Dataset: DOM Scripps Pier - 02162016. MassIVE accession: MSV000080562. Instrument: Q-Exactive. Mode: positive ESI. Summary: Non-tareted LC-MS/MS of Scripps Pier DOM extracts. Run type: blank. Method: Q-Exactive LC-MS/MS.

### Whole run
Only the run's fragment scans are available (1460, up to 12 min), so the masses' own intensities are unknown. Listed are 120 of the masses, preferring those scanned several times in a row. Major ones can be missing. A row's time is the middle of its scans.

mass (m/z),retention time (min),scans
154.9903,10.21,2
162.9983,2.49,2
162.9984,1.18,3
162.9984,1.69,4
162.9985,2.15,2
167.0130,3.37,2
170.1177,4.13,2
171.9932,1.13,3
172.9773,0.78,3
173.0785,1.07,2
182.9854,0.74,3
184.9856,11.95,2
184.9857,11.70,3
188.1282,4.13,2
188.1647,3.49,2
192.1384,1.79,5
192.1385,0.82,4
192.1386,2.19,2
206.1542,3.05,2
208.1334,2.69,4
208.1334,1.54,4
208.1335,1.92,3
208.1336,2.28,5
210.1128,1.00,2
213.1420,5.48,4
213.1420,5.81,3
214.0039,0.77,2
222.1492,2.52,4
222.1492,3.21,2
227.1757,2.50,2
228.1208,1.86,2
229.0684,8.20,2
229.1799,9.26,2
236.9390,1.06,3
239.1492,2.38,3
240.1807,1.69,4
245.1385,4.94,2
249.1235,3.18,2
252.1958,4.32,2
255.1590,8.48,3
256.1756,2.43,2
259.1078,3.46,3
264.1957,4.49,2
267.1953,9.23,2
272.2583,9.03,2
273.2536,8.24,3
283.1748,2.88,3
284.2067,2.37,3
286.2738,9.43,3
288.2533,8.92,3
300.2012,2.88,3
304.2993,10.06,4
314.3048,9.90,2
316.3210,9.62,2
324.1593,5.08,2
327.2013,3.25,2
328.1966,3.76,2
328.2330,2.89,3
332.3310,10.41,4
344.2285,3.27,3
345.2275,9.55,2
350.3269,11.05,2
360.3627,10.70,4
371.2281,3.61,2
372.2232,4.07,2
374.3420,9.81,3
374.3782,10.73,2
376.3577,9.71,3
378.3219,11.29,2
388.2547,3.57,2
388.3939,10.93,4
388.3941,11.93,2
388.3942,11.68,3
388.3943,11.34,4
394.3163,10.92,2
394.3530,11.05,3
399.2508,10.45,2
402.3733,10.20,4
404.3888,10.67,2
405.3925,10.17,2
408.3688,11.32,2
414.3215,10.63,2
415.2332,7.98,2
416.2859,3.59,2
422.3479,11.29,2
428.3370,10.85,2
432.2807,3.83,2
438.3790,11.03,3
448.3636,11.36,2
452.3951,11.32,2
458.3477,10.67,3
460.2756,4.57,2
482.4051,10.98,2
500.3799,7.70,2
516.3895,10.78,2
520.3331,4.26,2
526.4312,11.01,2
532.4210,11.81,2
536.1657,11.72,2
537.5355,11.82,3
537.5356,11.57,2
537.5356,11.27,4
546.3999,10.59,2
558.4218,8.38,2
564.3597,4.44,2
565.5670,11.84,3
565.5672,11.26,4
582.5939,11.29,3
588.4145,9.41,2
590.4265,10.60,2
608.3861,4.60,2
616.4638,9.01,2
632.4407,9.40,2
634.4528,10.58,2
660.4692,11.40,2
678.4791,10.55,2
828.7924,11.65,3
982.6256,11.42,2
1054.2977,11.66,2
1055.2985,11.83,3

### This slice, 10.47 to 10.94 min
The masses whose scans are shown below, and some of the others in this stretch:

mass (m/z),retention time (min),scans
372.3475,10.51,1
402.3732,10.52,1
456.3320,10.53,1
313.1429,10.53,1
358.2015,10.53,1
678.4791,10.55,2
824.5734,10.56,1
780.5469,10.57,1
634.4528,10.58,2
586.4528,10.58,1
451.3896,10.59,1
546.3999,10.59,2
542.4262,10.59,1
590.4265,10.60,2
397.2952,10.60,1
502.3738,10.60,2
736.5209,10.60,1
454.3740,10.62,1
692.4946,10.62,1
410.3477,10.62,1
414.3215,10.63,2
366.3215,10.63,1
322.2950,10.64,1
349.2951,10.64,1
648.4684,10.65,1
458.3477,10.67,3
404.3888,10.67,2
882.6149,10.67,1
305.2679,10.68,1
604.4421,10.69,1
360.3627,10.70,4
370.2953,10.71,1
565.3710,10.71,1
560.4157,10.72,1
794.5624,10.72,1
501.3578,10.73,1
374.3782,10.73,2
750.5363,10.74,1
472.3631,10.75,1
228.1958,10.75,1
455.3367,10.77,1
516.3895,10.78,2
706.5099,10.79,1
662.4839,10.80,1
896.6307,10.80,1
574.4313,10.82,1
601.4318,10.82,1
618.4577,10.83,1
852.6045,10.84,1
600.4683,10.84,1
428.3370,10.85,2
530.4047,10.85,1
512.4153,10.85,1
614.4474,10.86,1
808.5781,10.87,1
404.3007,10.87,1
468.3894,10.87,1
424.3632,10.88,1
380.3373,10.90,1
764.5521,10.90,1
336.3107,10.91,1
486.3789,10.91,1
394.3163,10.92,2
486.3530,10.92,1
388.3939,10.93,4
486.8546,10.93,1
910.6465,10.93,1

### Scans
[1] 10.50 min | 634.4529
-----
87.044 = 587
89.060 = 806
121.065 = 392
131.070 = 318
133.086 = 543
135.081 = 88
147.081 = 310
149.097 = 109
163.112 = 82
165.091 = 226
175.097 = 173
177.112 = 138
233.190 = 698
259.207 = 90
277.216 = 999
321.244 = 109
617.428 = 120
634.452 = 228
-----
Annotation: C33H64NO10+; most likely C33H60O10 as [M+NH4]+. No structure assigned. (p = 0.99).
Annotated peaks: m/z 634.452 precursor | m/z 617.428 C33H61O10+ (loss of NH3) | m/z 321.244 C20H33O3+ | m/z 277.216 C18H29O2+ | m/z 259.207 C18H27O+ | m/z 233.190 C16H25O+ | m/z 177.112 C8H17O4+ | m/z 175.097 C8H15O4+ | m/z 165.091 C10H13O2+ | m/z 163.112 C11H15O+ | m/z 149.097 C10H13O+ | m/z 147.081 C10H11O+ | m/z 135.081 C9H11O+ | m/z 133.086 C6H13O3+ | m/z 131.070 C6H11O3+ | m/z 121.065 C8H9O+ | m/z 89.060 C4H9O2+ | m/z 87.044 C4H7O2+
Structure candidates for C33H60O10 [M+NH4]+, most likely first: Nonoxynol-9, CCCCCCCCCc1ccc(OCCOCCOCCOCCOCCOCCOCCOCCOCCO)cc1 (0.14) | COCCOCCOCCOCCOCCOCCOCCOCCOCCOc1ccc(C(C)(C)CC(C)(C)C)cc1 (in silico) (0.04) | CCCCCCCCc1ccc(OCCOCCOCCOCCOCCOCCOCCOCCOCCOC)cc1 (0.04) | none of these (0.78)

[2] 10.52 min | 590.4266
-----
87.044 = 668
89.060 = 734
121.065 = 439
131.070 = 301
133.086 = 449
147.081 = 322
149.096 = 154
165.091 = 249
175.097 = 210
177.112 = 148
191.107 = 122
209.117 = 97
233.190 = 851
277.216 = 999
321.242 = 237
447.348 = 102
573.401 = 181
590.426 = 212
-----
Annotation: C31H60NO9+; most likely C31H56O9 as [M+NH4]+. No structure assigned. (p = 0.99).
Annotated peaks: m/z 590.426 precursor | m/z 573.401 C31H57O9+ (loss of NH3) | m/z 447.348 C28H47O4+ | m/z 321.242 C20H33O3+ | m/z 277.216 C18H29O2+ | m/z 233.190 C16H25O+ | m/z 209.117 C12H17O3+ | m/z 191.107 C12H15O2+ | m/z 175.097 C8H15O4+ | m/z 165.091 C10H13O2+ | m/z 149.096 C10H13O+ | m/z 147.081 C10H11O+ | m/z 131.070 C6H11O3+ | m/z 121.065 C8H9O+ | m/z 87.044 C4H7O2+

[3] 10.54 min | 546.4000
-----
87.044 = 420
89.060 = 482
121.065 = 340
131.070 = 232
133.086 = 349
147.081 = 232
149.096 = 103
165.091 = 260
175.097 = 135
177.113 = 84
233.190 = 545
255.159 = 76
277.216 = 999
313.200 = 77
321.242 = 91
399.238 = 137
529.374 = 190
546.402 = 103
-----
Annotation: C29H56NO8+; most likely C29H52O8 as [M+NH4]+. No structure assigned. (p = 0.99).
Annotated peaks: m/z 546.402 precursor | m/z 529.374 C29H53O8+ (loss of NH3) | m/z 313.200 C17H29O5+ | m/z 277.216 C18H29O2+ | m/z 255.159 C14H23O4+ | m/z 233.190 C16H25O+ | m/z 175.097 C8H15O4+ | m/z 165.091 C10H13O2+ | m/z 149.096 C10H13O+ | m/z 147.081 C10H11O+ | m/z 131.070 C6H11O3+ | m/z 121.065 C8H9O+ | m/z 87.044 C4H7O2+

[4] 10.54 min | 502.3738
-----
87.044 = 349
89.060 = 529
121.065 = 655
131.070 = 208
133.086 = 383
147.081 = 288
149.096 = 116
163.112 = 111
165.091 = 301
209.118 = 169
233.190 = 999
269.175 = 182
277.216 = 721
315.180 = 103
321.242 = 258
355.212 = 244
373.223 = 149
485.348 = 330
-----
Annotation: C27H52NO7+; most likely C27H48O7 as [M+NH4]+. No structure assigned. (p = 0.99). Class: Benzene and substituted derivatives.
Annotated peaks: m/z 485.348 C27H49O7+ (loss of NH3) | m/z 373.223 C19H33O7+ | m/z 315.180 C16H27O6+ | m/z 269.175 C15H25O4+ | m/z 233.190 C16H25O+ | m/z 209.118 C12H17O3+ | m/z 165.091 C10H13O2+ | m/z 163.112 C11H15O+ | m/z 149.096 C10H13O+ | m/z 147.081 C10H11O+ | m/z 131.070 C6H11O3+ | m/z 121.065 C8H9O+ | m/z 87.044 C4H7O2+

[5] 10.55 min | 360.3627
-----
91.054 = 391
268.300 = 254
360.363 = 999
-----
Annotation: [M]+ of C25H46N: Cetalkonium, CCCCCCCCCCCCCCCC[N+](C)(C)Cc1ccccc1, or an isomer much like it. (p = 0.97).
Annotated peaks: m/z 360.363 precursor | m/z 268.300 C18H38N+ (loss of C7H8) | m/z 91.054 C7H7+

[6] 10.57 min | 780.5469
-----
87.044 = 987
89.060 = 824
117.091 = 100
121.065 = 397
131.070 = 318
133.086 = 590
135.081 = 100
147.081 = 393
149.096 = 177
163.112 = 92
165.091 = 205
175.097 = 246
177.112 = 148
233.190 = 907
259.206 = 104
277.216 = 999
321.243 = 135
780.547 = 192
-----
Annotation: C40H78NO13+; most likely C40H74O13 as [M+NH4]+. No structure assigned. (p = 0.91).
Annotated peaks: m/z 780.547 precursor | m/z 321.243 C20H33O3+ | m/z 277.216 C18H29O2+ | m/z 259.206 C18H27O+ | m/z 233.190 C16H25O+ | m/z 177.112 C8H17O4+ | m/z 175.097 C8H15O4+ | m/z 165.091 C10H13O2+ | m/z 163.112 C11H15O+ | m/z 149.096 C10H13O+ | m/z 147.081 C10H11O+ | m/z 135.081 C9H11O+ | m/z 133.086 C6H13O3+ | m/z 131.070 C6H11O3+ | m/z 121.065 C8H9O+ | m/z 117.091 C6H13O2+ | m/z 89.060 C4H9O2+ | m/z 87.044 C4H7O2+

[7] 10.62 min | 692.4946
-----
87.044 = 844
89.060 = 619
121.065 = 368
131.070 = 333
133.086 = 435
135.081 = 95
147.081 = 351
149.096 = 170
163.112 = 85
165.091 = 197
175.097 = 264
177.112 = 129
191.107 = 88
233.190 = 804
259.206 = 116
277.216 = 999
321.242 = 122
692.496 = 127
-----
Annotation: C36H70NO11+; most likely C36H66O11 as [M+NH4]+. No structure assigned. (p = 0.91).
Annotated peaks: m/z 692.496 precursor | m/z 321.242 C20H33O3+ | m/z 277.216 C18H29O2+ | m/z 259.206 C18H27O+ | m/z 233.190 C16H25O+ | m/z 191.107 C12H15O2+ | m/z 177.112 C8H17O4+ | m/z 175.097 C8H15O4+ | m/z 165.091 C10H13O2+ | m/z 163.112 C11H15O+ | m/z 149.096 C10H13O+ | m/z 147.081 C10H11O+ | m/z 135.081 C9H11O+ | m/z 133.086 C6H13O3+ | m/z 131.070 C6H11O3+ | m/z 121.065 C8H9O+ | m/z 89.060 C4H9O2+ | m/z 87.044 C4H7O2+
Structure candidates for C36H66O11 [M+NH4]+, most likely first: CCCCCCCCCc1ccc(OCCOCCOCCOCCOCCOCCOCCOCCOCCOCCOC)cc1 (0.10) | none of these (0.90)

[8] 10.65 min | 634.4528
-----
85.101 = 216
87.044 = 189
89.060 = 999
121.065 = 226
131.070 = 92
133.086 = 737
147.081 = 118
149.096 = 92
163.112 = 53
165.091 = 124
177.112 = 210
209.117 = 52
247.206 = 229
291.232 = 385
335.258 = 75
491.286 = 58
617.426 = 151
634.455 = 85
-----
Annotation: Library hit: Nonoxynol-9; C33H60O10; [M+NH4]+; CCCCCCCCCc1ccc(OCCOCCOCCOCCOCCOCCOCCOCCOCCO)cc1.
Annotated peaks: m/z 634.455 precursor | m/z 617.426 C33H61O10+ (loss of NH3) | m/z 491.286 C24H43O10+ | m/z 335.258 C21H35O3+ | m/z 291.232 C19H31O2+ | m/z 247.206 C17H27O+ | m/z 209.117 C12H17O3+ | m/z 177.112 C8H17O4+ | m/z 165.091 C10H13O2+ | m/z 163.112 C11H15O+ | m/z 149.096 C10H13O+ | m/z 147.081 C10H11O+ | m/z 133.086 C6H13O3+ | m/z 131.070 C6H11O3+ | m/z 121.065 C8H9O+ | m/z 89.060 C4H9O2+ | m/z 87.044 C4H7O2+ | m/z 85.101 C6H13+

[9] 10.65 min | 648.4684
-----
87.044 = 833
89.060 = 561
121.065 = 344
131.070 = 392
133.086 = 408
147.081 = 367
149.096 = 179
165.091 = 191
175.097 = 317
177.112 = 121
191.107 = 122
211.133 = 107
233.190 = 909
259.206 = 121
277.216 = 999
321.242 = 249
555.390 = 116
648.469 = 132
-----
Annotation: C34H66NO10+; most likely C34H62O10 as [M+NH4]+. No structure assigned. (p = 0.92).
Annotated peaks: m/z 648.469 precursor | m/z 555.390 C31H55O8+ | m/z 321.242 C20H33O3+ | m/z 277.216 C18H29O2+ | m/z 259.206 C18H27O+ | m/z 233.190 C16H25O+ | m/z 211.133 C12H19O3+ | m/z 191.107 C12H15O2+ | m/z 175.097 C8H15O4+ | m/z 165.091 C10H13O2+ | m/z 149.096 C10H13O+ | m/z 147.081 C10H11O+ | m/z 131.070 C6H11O3+ | m/z 121.065 C8H9O+ | m/z 87.044 C4H7O2+

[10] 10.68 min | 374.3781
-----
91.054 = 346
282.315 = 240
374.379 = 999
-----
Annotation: Ion formula C26H48N+; adduct and structure open. May be an in-source fragment. (p = 1.00).
Annotated peaks: m/z 374.379 precursor | m/z 282.315 C19H40N+ (loss of C7H8) | m/z 91.054 C7H7+

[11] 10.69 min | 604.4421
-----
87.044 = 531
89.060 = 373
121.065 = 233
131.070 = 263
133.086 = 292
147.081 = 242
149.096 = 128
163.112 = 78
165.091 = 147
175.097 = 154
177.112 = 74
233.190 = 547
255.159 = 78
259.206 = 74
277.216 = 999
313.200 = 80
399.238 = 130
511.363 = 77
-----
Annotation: C32H62NO9+; most likely C32H58O9 as [M+NH4]+. No structure assigned. (p = 0.99).
Annotated peaks: m/z 511.363 C29H51O7+ | m/z 313.200 C17H29O5+ | m/z 277.216 C18H29O2+ | m/z 259.206 C18H27O+ | m/z 255.159 C14H23O4+ | m/z 233.190 C16H25O+ | m/z 175.097 C8H15O4+ | m/z 165.091 C10H13O2+ | m/z 163.112 C11H15O+ | m/z 149.096 C10H13O+ | m/z 147.081 C10H11O+ | m/z 131.070 C6H11O3+ | m/z 121.065 C8H9O+ | m/z 87.044 C4H7O2+

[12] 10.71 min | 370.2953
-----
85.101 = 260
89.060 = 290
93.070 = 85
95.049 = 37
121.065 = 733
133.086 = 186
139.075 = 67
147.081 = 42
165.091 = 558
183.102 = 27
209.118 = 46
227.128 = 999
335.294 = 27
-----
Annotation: C21H40NO4+; most likely C21H36O4 as [M+NH4]+. No structure assigned. (p = 0.99). Class: Phenol ethers.
Annotated peaks: m/z 227.128 C12H19O4+ | m/z 165.091 C10H13O2+ | m/z 147.081 C10H11O+ | m/z 139.075 C8H11O2+ | m/z 121.065 C8H9O+ | m/z 93.070 C7H9+ | m/z 85.101 C6H13+
Structure candidates for C21H36O4 [M+NH4]+, most likely first: CCCCCCC(C)(C)c1ccc(OCCOCCOCCO)cc1 (0.29) | none of these (0.71)

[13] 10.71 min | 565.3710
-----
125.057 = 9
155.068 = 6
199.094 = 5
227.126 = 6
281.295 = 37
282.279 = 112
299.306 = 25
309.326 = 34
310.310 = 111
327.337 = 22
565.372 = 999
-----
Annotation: Ion formula C30H54NaO8+; adduct and structure open. This ion alone may not settle the call.

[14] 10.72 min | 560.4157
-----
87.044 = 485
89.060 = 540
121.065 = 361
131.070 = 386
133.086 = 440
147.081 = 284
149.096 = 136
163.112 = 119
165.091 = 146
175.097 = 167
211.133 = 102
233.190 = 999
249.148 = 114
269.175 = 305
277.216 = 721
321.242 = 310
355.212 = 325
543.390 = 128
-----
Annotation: C30H58NO8+; most likely C30H54O8 as [M+NH4]+. No structure assigned. (p = 0.99).
Annotated peaks: m/z 543.390 C30H55O8+ (loss of NH3) | m/z 277.216 C18H29O2+ | m/z 269.175 C15H25O4+ | m/z 249.148 C15H21O3+ | m/z 233.190 C16H25O+ | m/z 211.133 C12H19O3+ | m/z 175.097 C8H15O4+ | m/z 165.091 C10H13O2+ | m/z 163.112 C11H15O+ | m/z 149.096 C10H13O+ | m/z 147.081 C10H11O+ | m/z 131.070 C6H11O3+ | m/z 121.065 C8H9O+ | m/z 87.044 C4H7O2+

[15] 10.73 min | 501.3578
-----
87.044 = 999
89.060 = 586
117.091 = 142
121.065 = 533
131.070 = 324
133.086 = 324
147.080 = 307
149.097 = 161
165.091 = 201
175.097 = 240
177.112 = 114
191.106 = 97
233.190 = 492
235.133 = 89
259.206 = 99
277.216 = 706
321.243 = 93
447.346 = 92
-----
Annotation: Ion formula probably C31H49O5+. (p = 0.79).
Annotated peaks: m/z 447.346 C28H47O4+ (loss of C3H2O) | m/z 321.243 C20H33O3+ | m/z 277.216 C18H29O2+ | m/z 259.206 C18H27O+ | m/z 235.133 C14H19O3+ | m/z 233.190 C16H25O+ | m/z 191.106 C12H15O2+ | m/z 175.097 C8H15O4+ | m/z 165.091 C10H13O2+ | m/z 149.097 C10H13O+ | m/z 147.080 C10H11O+ | m/z 131.070 C6H11O3+ | m/z 121.065 C8H9O+ | m/z 117.091 C6H13O2+ | m/z 87.044 C4H7O2+

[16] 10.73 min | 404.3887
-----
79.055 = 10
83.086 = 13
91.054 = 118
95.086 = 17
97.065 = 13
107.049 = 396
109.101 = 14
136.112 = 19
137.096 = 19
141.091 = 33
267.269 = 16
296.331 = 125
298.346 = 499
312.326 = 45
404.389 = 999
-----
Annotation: C27H50NO+; most likely C27H50NO as [M]+. No structure assigned. (p = 0.85).
Annotated peaks: m/z 404.389 precursor | m/z 312.326 C20H42NO+ (loss of C7H8) | m/z 298.346 C20H44N+ | m/z 296.331 C20H42N+ | m/z 107.049 C7H7O+ | m/z 91.054 C7H7+
Structure candidates for C27H50NO [M]+, most likely first: [hydroxy(phenyl)methyl]-dimethyl-octadecylazanium, CCCCCCCCCCCCCCCCCC[N+](C)(C)C(O)c1ccccc1 (0.44) | none of these (0.56)

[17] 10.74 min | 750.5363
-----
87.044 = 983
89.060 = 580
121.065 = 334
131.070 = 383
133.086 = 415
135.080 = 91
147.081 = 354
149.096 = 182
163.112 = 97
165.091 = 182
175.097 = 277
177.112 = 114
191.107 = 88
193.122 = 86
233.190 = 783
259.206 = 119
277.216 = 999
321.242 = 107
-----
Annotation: C39H76NO12+; most likely C39H72O12 as [M+NH4]+. No structure assigned. (p = 0.97).
Annotated peaks: m/z 321.242 C20H33O3+ | m/z 277.216 C18H29O2+ | m/z 259.206 C18H27O+ | m/z 233.190 C16H25O+ | m/z 193.122 C12H17O2+ | m/z 191.107 C12H15O2+ | m/z 177.112 C8H17O4+ | m/z 175.097 C8H15O4+ | m/z 165.091 C10H13O2+ | m/z 163.112 C11H15O+ | m/z 149.096 C10H13O+ | m/z 147.081 C10H11O+ | m/z 135.080 C9H11O+ | m/z 133.086 C6H13O3+ | m/z 131.070 C6H11O3+ | m/z 121.065 C8H9O+ | m/z 89.060 C4H9O2+ | m/z 87.044 C4H7O2+

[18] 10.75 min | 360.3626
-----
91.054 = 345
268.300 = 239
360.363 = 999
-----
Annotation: [M]+ of C25H46N: Cetalkonium, CCCCCCCCCCCCCCCC[N+](C)(C)Cc1ccccc1, or an isomer much like it. (p = 0.97). Class: Benzene and substituted derivatives.
Annotated peaks: m/z 360.363 precursor | m/z 268.300 C18H38N+ (loss of C7H8) | m/z 91.054 C7H7+

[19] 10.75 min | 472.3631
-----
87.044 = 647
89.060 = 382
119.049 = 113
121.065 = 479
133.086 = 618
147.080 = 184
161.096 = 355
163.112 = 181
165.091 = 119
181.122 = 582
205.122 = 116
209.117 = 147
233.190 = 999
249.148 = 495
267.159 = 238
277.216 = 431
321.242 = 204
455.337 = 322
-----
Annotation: Tentatively CCOCCOCCOCCOCCOCCOc1ccc(C(C)(C)CC(C)(C)C)cc1 or a related isomer (C26H46O6, [M+NH4]+). (p = 0.51).
Annotated peaks: m/z 455.337 C26H47O6+ (loss of NH3) | m/z 249.148 C15H21O3+ | m/z 233.190 C16H25O+ | m/z 209.117 C12H17O3+ | m/z 205.122 C13H17O2+ | m/z 181.122 C11H17O2+ | m/z 165.091 C10H13O2+ | m/z 163.112 C11H15O+ | m/z 161.096 C11H13O+ | m/z 147.080 C10H11O+ | m/z 121.065 C8H9O+ | m/z 119.049 C8H7O+ | m/z 87.044 C4H7O2+
Structure candidates for C26H46O6 [M+NH4]+, most likely first: CCOCCOCCOCCOCCOCCOc1ccc(C(C)(C)CC(C)(C)C)cc1 (0.18) | CCC(C)(C)c1ccc(OCCOCCOCCOCCOCCO)c(C(C)(C)CC)c1 (0.11) | none of these (0.71)

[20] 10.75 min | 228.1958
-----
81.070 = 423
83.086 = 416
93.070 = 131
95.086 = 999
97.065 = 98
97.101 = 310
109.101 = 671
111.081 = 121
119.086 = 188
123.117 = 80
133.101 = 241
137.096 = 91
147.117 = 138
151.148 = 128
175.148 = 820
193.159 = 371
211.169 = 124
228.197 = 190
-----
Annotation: Ion formula C13H26NO2+; adduct and structure open. (p = 1.00).
Annotated peaks: m/z 228.197 precursor | m/z 211.169 C13H23O2+ (loss of NH3) | m/z 193.159 C13H21O+ (loss of H2O + NH3) | m/z 175.148 C13H19+ (loss of 2 H2O + NH3) | m/z 151.148 C11H19+ (loss of C2H7NO2) | m/z 147.117 C11H15+ | m/z 133.101 C10H13+ | m/z 123.117 C9H15+ | m/z 119.086 C9H11+ | m/z 111.081 C7H11O+ | m/z 109.101 C8H13+ | m/z 97.101 C7H13+ | m/z 97.065 C6H9O+ | m/z 95.086 C7H11+ | m/z 93.070 C7H9+ | m/z 83.086 C6H11+ | m/z 81.070 C6H9+

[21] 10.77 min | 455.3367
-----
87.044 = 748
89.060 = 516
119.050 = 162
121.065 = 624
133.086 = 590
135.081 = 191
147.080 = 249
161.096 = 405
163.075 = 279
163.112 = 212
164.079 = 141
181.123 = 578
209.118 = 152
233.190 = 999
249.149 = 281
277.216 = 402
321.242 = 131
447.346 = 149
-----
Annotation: Appears at about the same time as scan 19, and together they fit one molecule, C26H46O6, as [M+NH4]+ there and [M+H]+ here. So this ion is probably C26H47O6+.
Annotated peaks: m/z 321.242 C20H33O3+ | m/z 277.216 C18H29O2+ | m/z 249.149 C15H21O3+ | m/z 233.190 C16H25O+ | m/z 209.118 C12H17O3+ | m/z 181.123 C11H17O2+ | m/z 163.112 C11H15O+ | m/z 163.075 C10H11O2+ | m/z 161.096 C11H13O+ | m/z 147.080 C10H11O+ | m/z 135.081 C9H11O+ | m/z 121.065 C8H9O+ | m/z 119.050 C8H7O+ | m/z 87.044 C4H7O2+

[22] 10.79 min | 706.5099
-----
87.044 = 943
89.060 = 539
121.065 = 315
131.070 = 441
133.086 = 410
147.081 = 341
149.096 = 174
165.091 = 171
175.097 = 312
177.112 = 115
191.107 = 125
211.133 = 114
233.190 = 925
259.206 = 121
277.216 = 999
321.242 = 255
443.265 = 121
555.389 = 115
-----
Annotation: C37H72NO11+; most likely C37H68O11 as [M+NH4]+. No structure assigned. (p = 0.93).
Annotated peaks: m/z 321.242 C20H33O3+ | m/z 277.216 C18H29O2+ | m/z 259.206 C18H27O+ | m/z 233.190 C16H25O+ | m/z 211.133 C12H19O3+ | m/z 191.107 C12H15O2+ | m/z 175.097 C8H15O4+ | m/z 165.091 C10H13O2+ | m/z 149.096 C10H13O+ | m/z 147.081 C10H11O+ | m/z 131.070 C6H11O3+ | m/z 121.065 C8H9O+ | m/z 87.044 C4H7O2+

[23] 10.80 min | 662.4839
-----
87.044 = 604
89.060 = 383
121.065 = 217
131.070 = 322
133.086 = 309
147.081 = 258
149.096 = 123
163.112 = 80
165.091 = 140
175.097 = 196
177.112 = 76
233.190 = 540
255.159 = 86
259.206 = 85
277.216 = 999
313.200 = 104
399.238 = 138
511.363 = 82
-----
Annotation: C35H68NO10+; most likely C35H64O10 as [M+NH4]+. No structure assigned. (p = 0.96).
Annotated peaks: m/z 313.200 C17H29O5+ | m/z 277.216 C18H29O2+ | m/z 259.206 C18H27O+ | m/z 255.159 C14H23O4+ | m/z 233.190 C16H25O+ | m/z 175.097 C8H15O4+ | m/z 165.091 C10H13O2+ | m/z 163.112 C11H15O+ | m/z 149.096 C10H13O+ | m/z 147.081 C10H11O+ | m/z 131.070 C6H11O3+ | m/z 121.065 C8H9O+ | m/z 87.044 C4H7O2+

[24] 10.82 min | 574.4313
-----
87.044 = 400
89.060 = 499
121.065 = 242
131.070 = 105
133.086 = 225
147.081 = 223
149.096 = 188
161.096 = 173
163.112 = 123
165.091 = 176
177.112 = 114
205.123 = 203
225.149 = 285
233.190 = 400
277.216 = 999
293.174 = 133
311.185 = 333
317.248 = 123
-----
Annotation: C31H60NO8+; most likely C31H56O8 as [M+NH4]+. No structure assigned. (p = 0.98).
Annotated peaks: m/z 311.185 C17H27O5+ | m/z 293.174 C17H25O4+ | m/z 277.216 C18H29O2+ | m/z 233.190 C16H25O+ | m/z 225.149 C13H21O3+ | m/z 205.123 C13H17O2+ | m/z 165.091 C10H13O2+ | m/z 163.112 C11H15O+ | m/z 161.096 C11H13O+ | m/z 149.096 C10H13O+ | m/z 147.081 C10H11O+ | m/z 131.070 C6H11O3+ | m/z 121.065 C8H9O+ | m/z 87.044 C4H7O2+

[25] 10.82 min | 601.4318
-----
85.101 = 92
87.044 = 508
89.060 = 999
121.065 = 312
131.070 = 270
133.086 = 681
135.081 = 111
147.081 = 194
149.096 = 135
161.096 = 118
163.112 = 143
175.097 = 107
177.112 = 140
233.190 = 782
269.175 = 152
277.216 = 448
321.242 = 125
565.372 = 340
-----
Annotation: Ion formula C33H61O9+; adduct and structure open. This ion alone may not settle the call. (p = 0.93).
Annotated peaks: m/z 321.242 C20H33O3+ | m/z 277.216 C18H29O2+ | m/z 269.175 C15H25O4+ | m/z 233.190 C16H25O+ | m/z 175.097 C8H15O4+ | m/z 163.112 C11H15O+ | m/z 161.096 C11H13O+ | m/z 149.096 C10H13O+ | m/z 147.081 C10H11O+ | m/z 135.081 C9H11O+ | m/z 131.070 C6H11O3+ | m/z 121.065 C8H9O+ | m/z 87.044 C4H7O2+ | m/z 85.101 C6H13+

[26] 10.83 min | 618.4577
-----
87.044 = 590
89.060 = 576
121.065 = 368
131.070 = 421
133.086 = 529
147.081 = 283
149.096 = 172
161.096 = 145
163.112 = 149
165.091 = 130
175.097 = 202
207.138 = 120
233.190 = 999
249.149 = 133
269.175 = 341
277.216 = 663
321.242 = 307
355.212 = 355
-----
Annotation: C33H64NO9+; most likely C33H60O9 as [M+NH4]+. No structure assigned. (p = 0.95).
Annotated peaks: m/z 321.242 C20H33O3+ | m/z 277.216 C18H29O2+ | m/z 269.175 C15H25O4+ | m/z 249.149 C15H21O3+ | m/z 233.190 C16H25O+ | m/z 207.138 C13H19O2+ | m/z 175.097 C8H15O4+ | m/z 165.091 C10H13O2+ | m/z 163.112 C11H15O+ | m/z 161.096 C11H13O+ | m/z 149.096 C10H13O+ | m/z 147.081 C10H11O+ | m/z 131.070 C6H11O3+ | m/z 121.065 C8H9O+ | m/z 87.044 C4H7O2+

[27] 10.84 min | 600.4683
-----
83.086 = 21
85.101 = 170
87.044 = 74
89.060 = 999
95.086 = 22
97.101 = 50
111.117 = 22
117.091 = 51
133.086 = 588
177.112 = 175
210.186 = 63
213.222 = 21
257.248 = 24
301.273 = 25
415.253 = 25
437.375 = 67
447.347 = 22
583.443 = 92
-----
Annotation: C30H66NO10+; most likely C30H62O10 as [M+NH4]+. No structure assigned. (p = 0.96).
Annotated peaks: m/z 583.443 C30H63O10+ (loss of NH3) | m/z 210.186 C13H24NO+ | m/z 177.112 C8H17O4+ | m/z 133.086 C6H13O3+ | m/z 117.091 C6H13O2+ | m/z 97.101 C7H13+ | m/z 89.060 C4H9O2+ | m/z 87.044 C4H7O2+ | m/z 85.101 C6H13+
Structure candidates for C30H62O10 [M+NH4]+, most likely first: CCCCCCCCCCOCC(C)OCC(C)OCCOCCOCCOCCOCCOCCOCCO (0.51) | Polidocanol, CCCCCCCCCCCCOCCOCCOCCOCCOCCOCCOCCOCCOCCO (0.03) | none of these (0.46)

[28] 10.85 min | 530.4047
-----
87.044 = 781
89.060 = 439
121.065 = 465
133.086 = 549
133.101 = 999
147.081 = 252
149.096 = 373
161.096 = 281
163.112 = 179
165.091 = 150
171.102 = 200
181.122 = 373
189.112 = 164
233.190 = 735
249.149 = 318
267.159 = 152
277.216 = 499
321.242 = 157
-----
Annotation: C29H56NO7+; most likely C29H52O7 as [M+NH4]+. No structure assigned. (p = 0.96).
Annotated peaks: m/z 277.216 C18H29O2+ | m/z 267.159 C15H23O4+ | m/z 249.149 C15H21O3+ | m/z 233.190 C16H25O+ | m/z 189.112 C9H17O4+ | m/z 181.122 C11H17O2+ | m/z 171.102 C9H15O3+ | m/z 165.091 C10H13O2+ | m/z 163.112 C11H15O+ | m/z 161.096 C11H13O+ | m/z 149.096 C10H13O+ | m/z 147.081 C10H11O+ | m/z 133.101 C10H13+ | m/z 121.065 C8H9O+ | m/z 87.044 C4H7O2+

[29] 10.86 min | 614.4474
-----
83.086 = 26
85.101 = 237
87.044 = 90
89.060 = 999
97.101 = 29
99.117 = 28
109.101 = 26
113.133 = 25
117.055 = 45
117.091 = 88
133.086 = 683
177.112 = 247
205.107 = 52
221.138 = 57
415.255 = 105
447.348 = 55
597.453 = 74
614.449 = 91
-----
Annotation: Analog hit: Polidocanol | CCCCCCCCCCCCOCCOCCOCCOCCOCCOCCOCCOCCOCCO | [M+NH4]+ | delta +13.9793 | +O -H2. Ion C30H64NO11+, neutral C30H60O11. The formula is firmer than the structure.
Annotated peaks: m/z 614.449 precursor | m/z 415.255 C18H39O10+ | m/z 221.138 C10H21O5+ | m/z 177.112 C8H17O4+ | m/z 133.086 C6H13O3+ | m/z 117.091 C6H13O2+ | m/z 113.133 C8H17+ | m/z 99.117 C7H15+ | m/z 97.101 C7H13+ | m/z 89.060 C4H9O2+ | m/z 87.044 C4H7O2+ | m/z 85.101 C6H13+ | m/z 83.086 C6H11+

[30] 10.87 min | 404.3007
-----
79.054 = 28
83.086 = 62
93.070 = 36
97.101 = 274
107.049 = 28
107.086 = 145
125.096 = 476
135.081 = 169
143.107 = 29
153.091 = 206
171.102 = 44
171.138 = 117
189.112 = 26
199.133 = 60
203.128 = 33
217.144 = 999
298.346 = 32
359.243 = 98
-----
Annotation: C21H42NO6+; most likely C21H38O6 as [M+NH4]+. No structure assigned. (p = 0.99).
Annotated peaks: m/z 359.243 C19H35O6+ (loss of C2H7N) | m/z 217.144 C11H21O4+ | m/z 199.133 C11H19O3+ | m/z 171.138 C10H19O2+ | m/z 171.102 C9H15O3+ | m/z 153.091 C9H13O2+ | m/z 135.081 C9H11O+ | m/z 125.096 C8H13O+ | m/z 107.086 C8H11+ | m/z 97.101 C7H13+ | m/z 83.086 C6H11+
Structure candidates for C21H38O6 [M+NH4]+, most likely first: CCOC(=O)CCCCCCCOC(=O)CCCCCCCC(=O)OCC (in silico) (0.12) | CCOC(=O)CCCCCCCC(=O)OCCCCCCCCCC(=O)O (in silico) (0.07) | none of these (0.81)

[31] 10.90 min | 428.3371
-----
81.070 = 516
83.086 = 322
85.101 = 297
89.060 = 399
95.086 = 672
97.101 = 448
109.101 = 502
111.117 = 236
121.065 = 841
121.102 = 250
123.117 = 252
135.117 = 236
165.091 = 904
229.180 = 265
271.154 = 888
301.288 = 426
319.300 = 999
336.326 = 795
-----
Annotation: Ion formula C24H46NO5+; adduct and structure open. (p = 1.00).
Annotated peaks: m/z 336.326 C22H42NO+ (loss of C2H4O4) | m/z 319.300 C22H39O+ | m/z 301.288 C22H37+ | m/z 271.154 C14H23O5+ | m/z 229.180 C13H25O3+ | m/z 165.091 C10H13O2+ | m/z 135.117 C10H15+ | m/z 123.117 C9H15+ | m/z 121.102 C9H13+ | m/z 121.065 C8H9O+ | m/z 111.117 C8H15+ | m/z 109.101 C8H13+ | m/z 97.101 C7H13+ | m/z 95.086 C7H11+ | m/z 85.101 C6H13+ | m/z 83.086 C6H11+ | m/z 81.070 C6H9+

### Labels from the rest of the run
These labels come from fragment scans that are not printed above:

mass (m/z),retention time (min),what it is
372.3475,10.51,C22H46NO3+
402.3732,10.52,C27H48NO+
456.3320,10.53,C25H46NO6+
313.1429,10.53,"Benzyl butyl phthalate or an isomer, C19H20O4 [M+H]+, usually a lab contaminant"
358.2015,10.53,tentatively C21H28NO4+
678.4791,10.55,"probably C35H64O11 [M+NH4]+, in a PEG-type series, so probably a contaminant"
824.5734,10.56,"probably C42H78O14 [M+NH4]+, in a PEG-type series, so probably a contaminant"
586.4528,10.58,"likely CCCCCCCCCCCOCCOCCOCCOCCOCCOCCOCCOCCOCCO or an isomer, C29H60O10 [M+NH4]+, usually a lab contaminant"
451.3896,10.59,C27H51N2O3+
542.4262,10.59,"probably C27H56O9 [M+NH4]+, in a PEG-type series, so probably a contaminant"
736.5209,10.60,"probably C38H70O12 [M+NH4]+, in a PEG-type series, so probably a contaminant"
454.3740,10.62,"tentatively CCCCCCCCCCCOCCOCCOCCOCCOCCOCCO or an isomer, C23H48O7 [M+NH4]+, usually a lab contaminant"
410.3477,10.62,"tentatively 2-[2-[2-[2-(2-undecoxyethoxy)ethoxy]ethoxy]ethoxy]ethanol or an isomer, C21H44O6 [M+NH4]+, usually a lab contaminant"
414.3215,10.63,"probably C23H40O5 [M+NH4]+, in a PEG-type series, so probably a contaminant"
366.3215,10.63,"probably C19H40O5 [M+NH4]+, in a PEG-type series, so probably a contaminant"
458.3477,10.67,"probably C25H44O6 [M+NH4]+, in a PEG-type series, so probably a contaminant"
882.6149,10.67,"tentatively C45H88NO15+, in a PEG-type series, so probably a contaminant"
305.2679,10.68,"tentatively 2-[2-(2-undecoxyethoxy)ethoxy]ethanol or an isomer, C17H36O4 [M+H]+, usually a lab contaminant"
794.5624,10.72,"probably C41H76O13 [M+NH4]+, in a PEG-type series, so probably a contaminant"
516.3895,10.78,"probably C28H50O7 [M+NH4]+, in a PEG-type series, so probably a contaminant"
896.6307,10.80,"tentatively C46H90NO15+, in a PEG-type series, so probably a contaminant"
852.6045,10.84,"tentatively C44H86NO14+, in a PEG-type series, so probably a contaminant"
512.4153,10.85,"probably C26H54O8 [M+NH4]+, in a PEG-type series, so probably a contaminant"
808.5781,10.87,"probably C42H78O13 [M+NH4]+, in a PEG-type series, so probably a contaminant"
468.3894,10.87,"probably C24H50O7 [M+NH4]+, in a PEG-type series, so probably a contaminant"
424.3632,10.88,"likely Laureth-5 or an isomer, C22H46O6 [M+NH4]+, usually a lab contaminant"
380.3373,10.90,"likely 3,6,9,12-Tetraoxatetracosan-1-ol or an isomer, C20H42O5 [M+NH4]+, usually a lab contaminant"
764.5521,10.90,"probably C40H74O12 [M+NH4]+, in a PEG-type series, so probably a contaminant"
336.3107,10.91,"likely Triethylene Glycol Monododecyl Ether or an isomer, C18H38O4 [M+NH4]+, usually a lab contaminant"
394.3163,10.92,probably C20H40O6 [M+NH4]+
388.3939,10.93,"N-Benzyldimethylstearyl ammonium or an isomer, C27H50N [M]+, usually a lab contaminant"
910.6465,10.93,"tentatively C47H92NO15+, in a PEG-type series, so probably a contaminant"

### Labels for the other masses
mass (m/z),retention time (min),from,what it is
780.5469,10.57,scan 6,"probably C40H74O13 [M+NH4]+, in a PEG-type series, so probably a contaminant"
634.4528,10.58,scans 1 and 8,"putatively Nonoxynol-9, C33H60O10 [M+NH4]+, usually a lab contaminant"
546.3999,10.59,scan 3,"probably C29H52O8 [M+NH4]+, in a PEG-type series, so probably a contaminant"
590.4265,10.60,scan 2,"probably C31H56O9 [M+NH4]+, in a PEG-type series, so probably a contaminant"
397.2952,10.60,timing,"probably [M+H]+ of the molecule that gives 414.3215 (C23H40O5), in a PEG-type series, so probably a contaminant"
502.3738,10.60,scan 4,"probably C27H48O7 [M+NH4]+, in a PEG-type series, so probably a contaminant"
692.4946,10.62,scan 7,"probably C36H66O11 [M+NH4]+, in a PEG-type series, so probably a contaminant"
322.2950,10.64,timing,"probably [M+NH4]+ of the molecule that gives 305.2679 (tentatively 2-[2-(2-undecoxyethoxy)ethoxy]ethanol or an isomer), usually a lab contaminant"
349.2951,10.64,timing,"probably [M+H]+ of the molecule that gives 366.3215 (C19H40O5), in a PEG-type series, so probably a contaminant"
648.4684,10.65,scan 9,"probably C34H62O10 [M+NH4]+, in a PEG-type series, so probably a contaminant"
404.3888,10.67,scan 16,probably C27H50NO [M]+
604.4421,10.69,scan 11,"probably C32H58O9 [M+NH4]+, in a PEG-type series, so probably a contaminant"
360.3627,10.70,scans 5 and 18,"Cetalkonium or an isomer, C25H46N [M]+, usually a lab contaminant"
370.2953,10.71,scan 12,"probably C21H36O4 [M+NH4]+, in a PEG-type series, so probably a contaminant"
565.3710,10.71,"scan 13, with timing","probably [M+Na]+ of the molecule that gives 560.4157 (C30H54O8), in a PEG-type series, so probably a contaminant"
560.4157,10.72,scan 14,"probably C30H54O8 [M+NH4]+, in a PEG-type series, so probably a contaminant"
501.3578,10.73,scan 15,tentatively C31H49O5+
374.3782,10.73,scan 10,C26H48N+
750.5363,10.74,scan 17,"probably C39H72O12 [M+NH4]+, in a PEG-type series, so probably a contaminant"
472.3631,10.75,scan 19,"tentatively CCOCCOCCOCCOCCOCCOc1ccc(C(C)(C)CC(C)(C)C)cc1 or an isomer, C26H46O6 [M+NH4]+, usually a lab contaminant"
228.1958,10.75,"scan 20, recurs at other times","C13H26NO2+ (perhaps background, or a peak's tail)"
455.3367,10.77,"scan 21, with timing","probably [M+H]+ of the molecule that gives 472.3631 (tentatively CCOCCOCCOCCOCCOCCOc1ccc(C(C)(C)CC(C)(C)C)cc1 or an isomer), usually a lab contaminant"
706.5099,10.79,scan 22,"probably C37H68O11 [M+NH4]+, in a PEG-type series, so probably a contaminant"
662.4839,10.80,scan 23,"probably C35H64O10 [M+NH4]+, in a PEG-type series, so probably a contaminant"
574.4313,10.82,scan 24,"probably C31H56O8 [M+NH4]+, in a PEG-type series, so probably a contaminant"
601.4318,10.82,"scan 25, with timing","probably [M+H]+ of the molecule that gives 618.4577 (C33H60O9), in a PEG-type series, so probably a contaminant"
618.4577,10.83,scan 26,"probably C33H60O9 [M+NH4]+, in a PEG-type series, so probably a contaminant"
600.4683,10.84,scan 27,"probably C30H62O10 [M+NH4]+, in a PEG-type series, so probably a contaminant"
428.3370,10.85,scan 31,"C24H46NO5+, in a PEG-type series, so probably a contaminant"
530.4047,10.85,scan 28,"probably C29H52O7 [M+NH4]+, in a PEG-type series, so probably a contaminant"
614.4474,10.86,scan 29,probably C30H60O11 [M+NH4]+
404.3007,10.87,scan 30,probably C21H38O6 [M+NH4]+
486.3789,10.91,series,"probably a PEG-type polymer or detergent, one of a series 44.026 Da apart in neutral mass"
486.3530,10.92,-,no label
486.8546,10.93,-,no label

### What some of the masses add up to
- At 10.63 min, 2 masses probably come from one molecule, C23H40O5, in a PEG-type series, so probably a contaminant: 414.3215 [M+NH4]+ and 397.2952 [M+H]+.
- At 10.63 min, 2 masses probably come from one molecule, C19H40O5, in a PEG-type series, so probably a contaminant: 366.3215 [M+NH4]+ and 349.2951 [M+H]+.
- At 10.68 min, 2 masses probably come from one molecule, tentatively 2-[2-(2-undecoxyethoxy)ethoxy]ethanol or an isomer (C17H36O4), usually a lab contaminant: 305.2679 [M+H]+ and 322.2950 [M+NH4]+.
- At 10.72 min, 2 masses probably come from one molecule, C30H54O8, in a PEG-type series, so probably a contaminant: 560.4157 [M+NH4]+ and 565.3710 [M+Na]+.
- At 10.75 min, 2 masses probably come from one molecule, tentatively CCOCCOCCOCCOCCOCCOc1ccc(C(C)(C)CC(C)(C)C)cc1 or an isomer (C26H46O6), usually a lab contaminant: 472.3631 [M+NH4]+ and 455.3367 [M+H]+.
- At 10.83 min, 2 masses probably come from one molecule, C33H60O9, in a PEG-type series, so probably a contaminant: 618.4577 [M+NH4]+ and 601.4318 [M+H]+.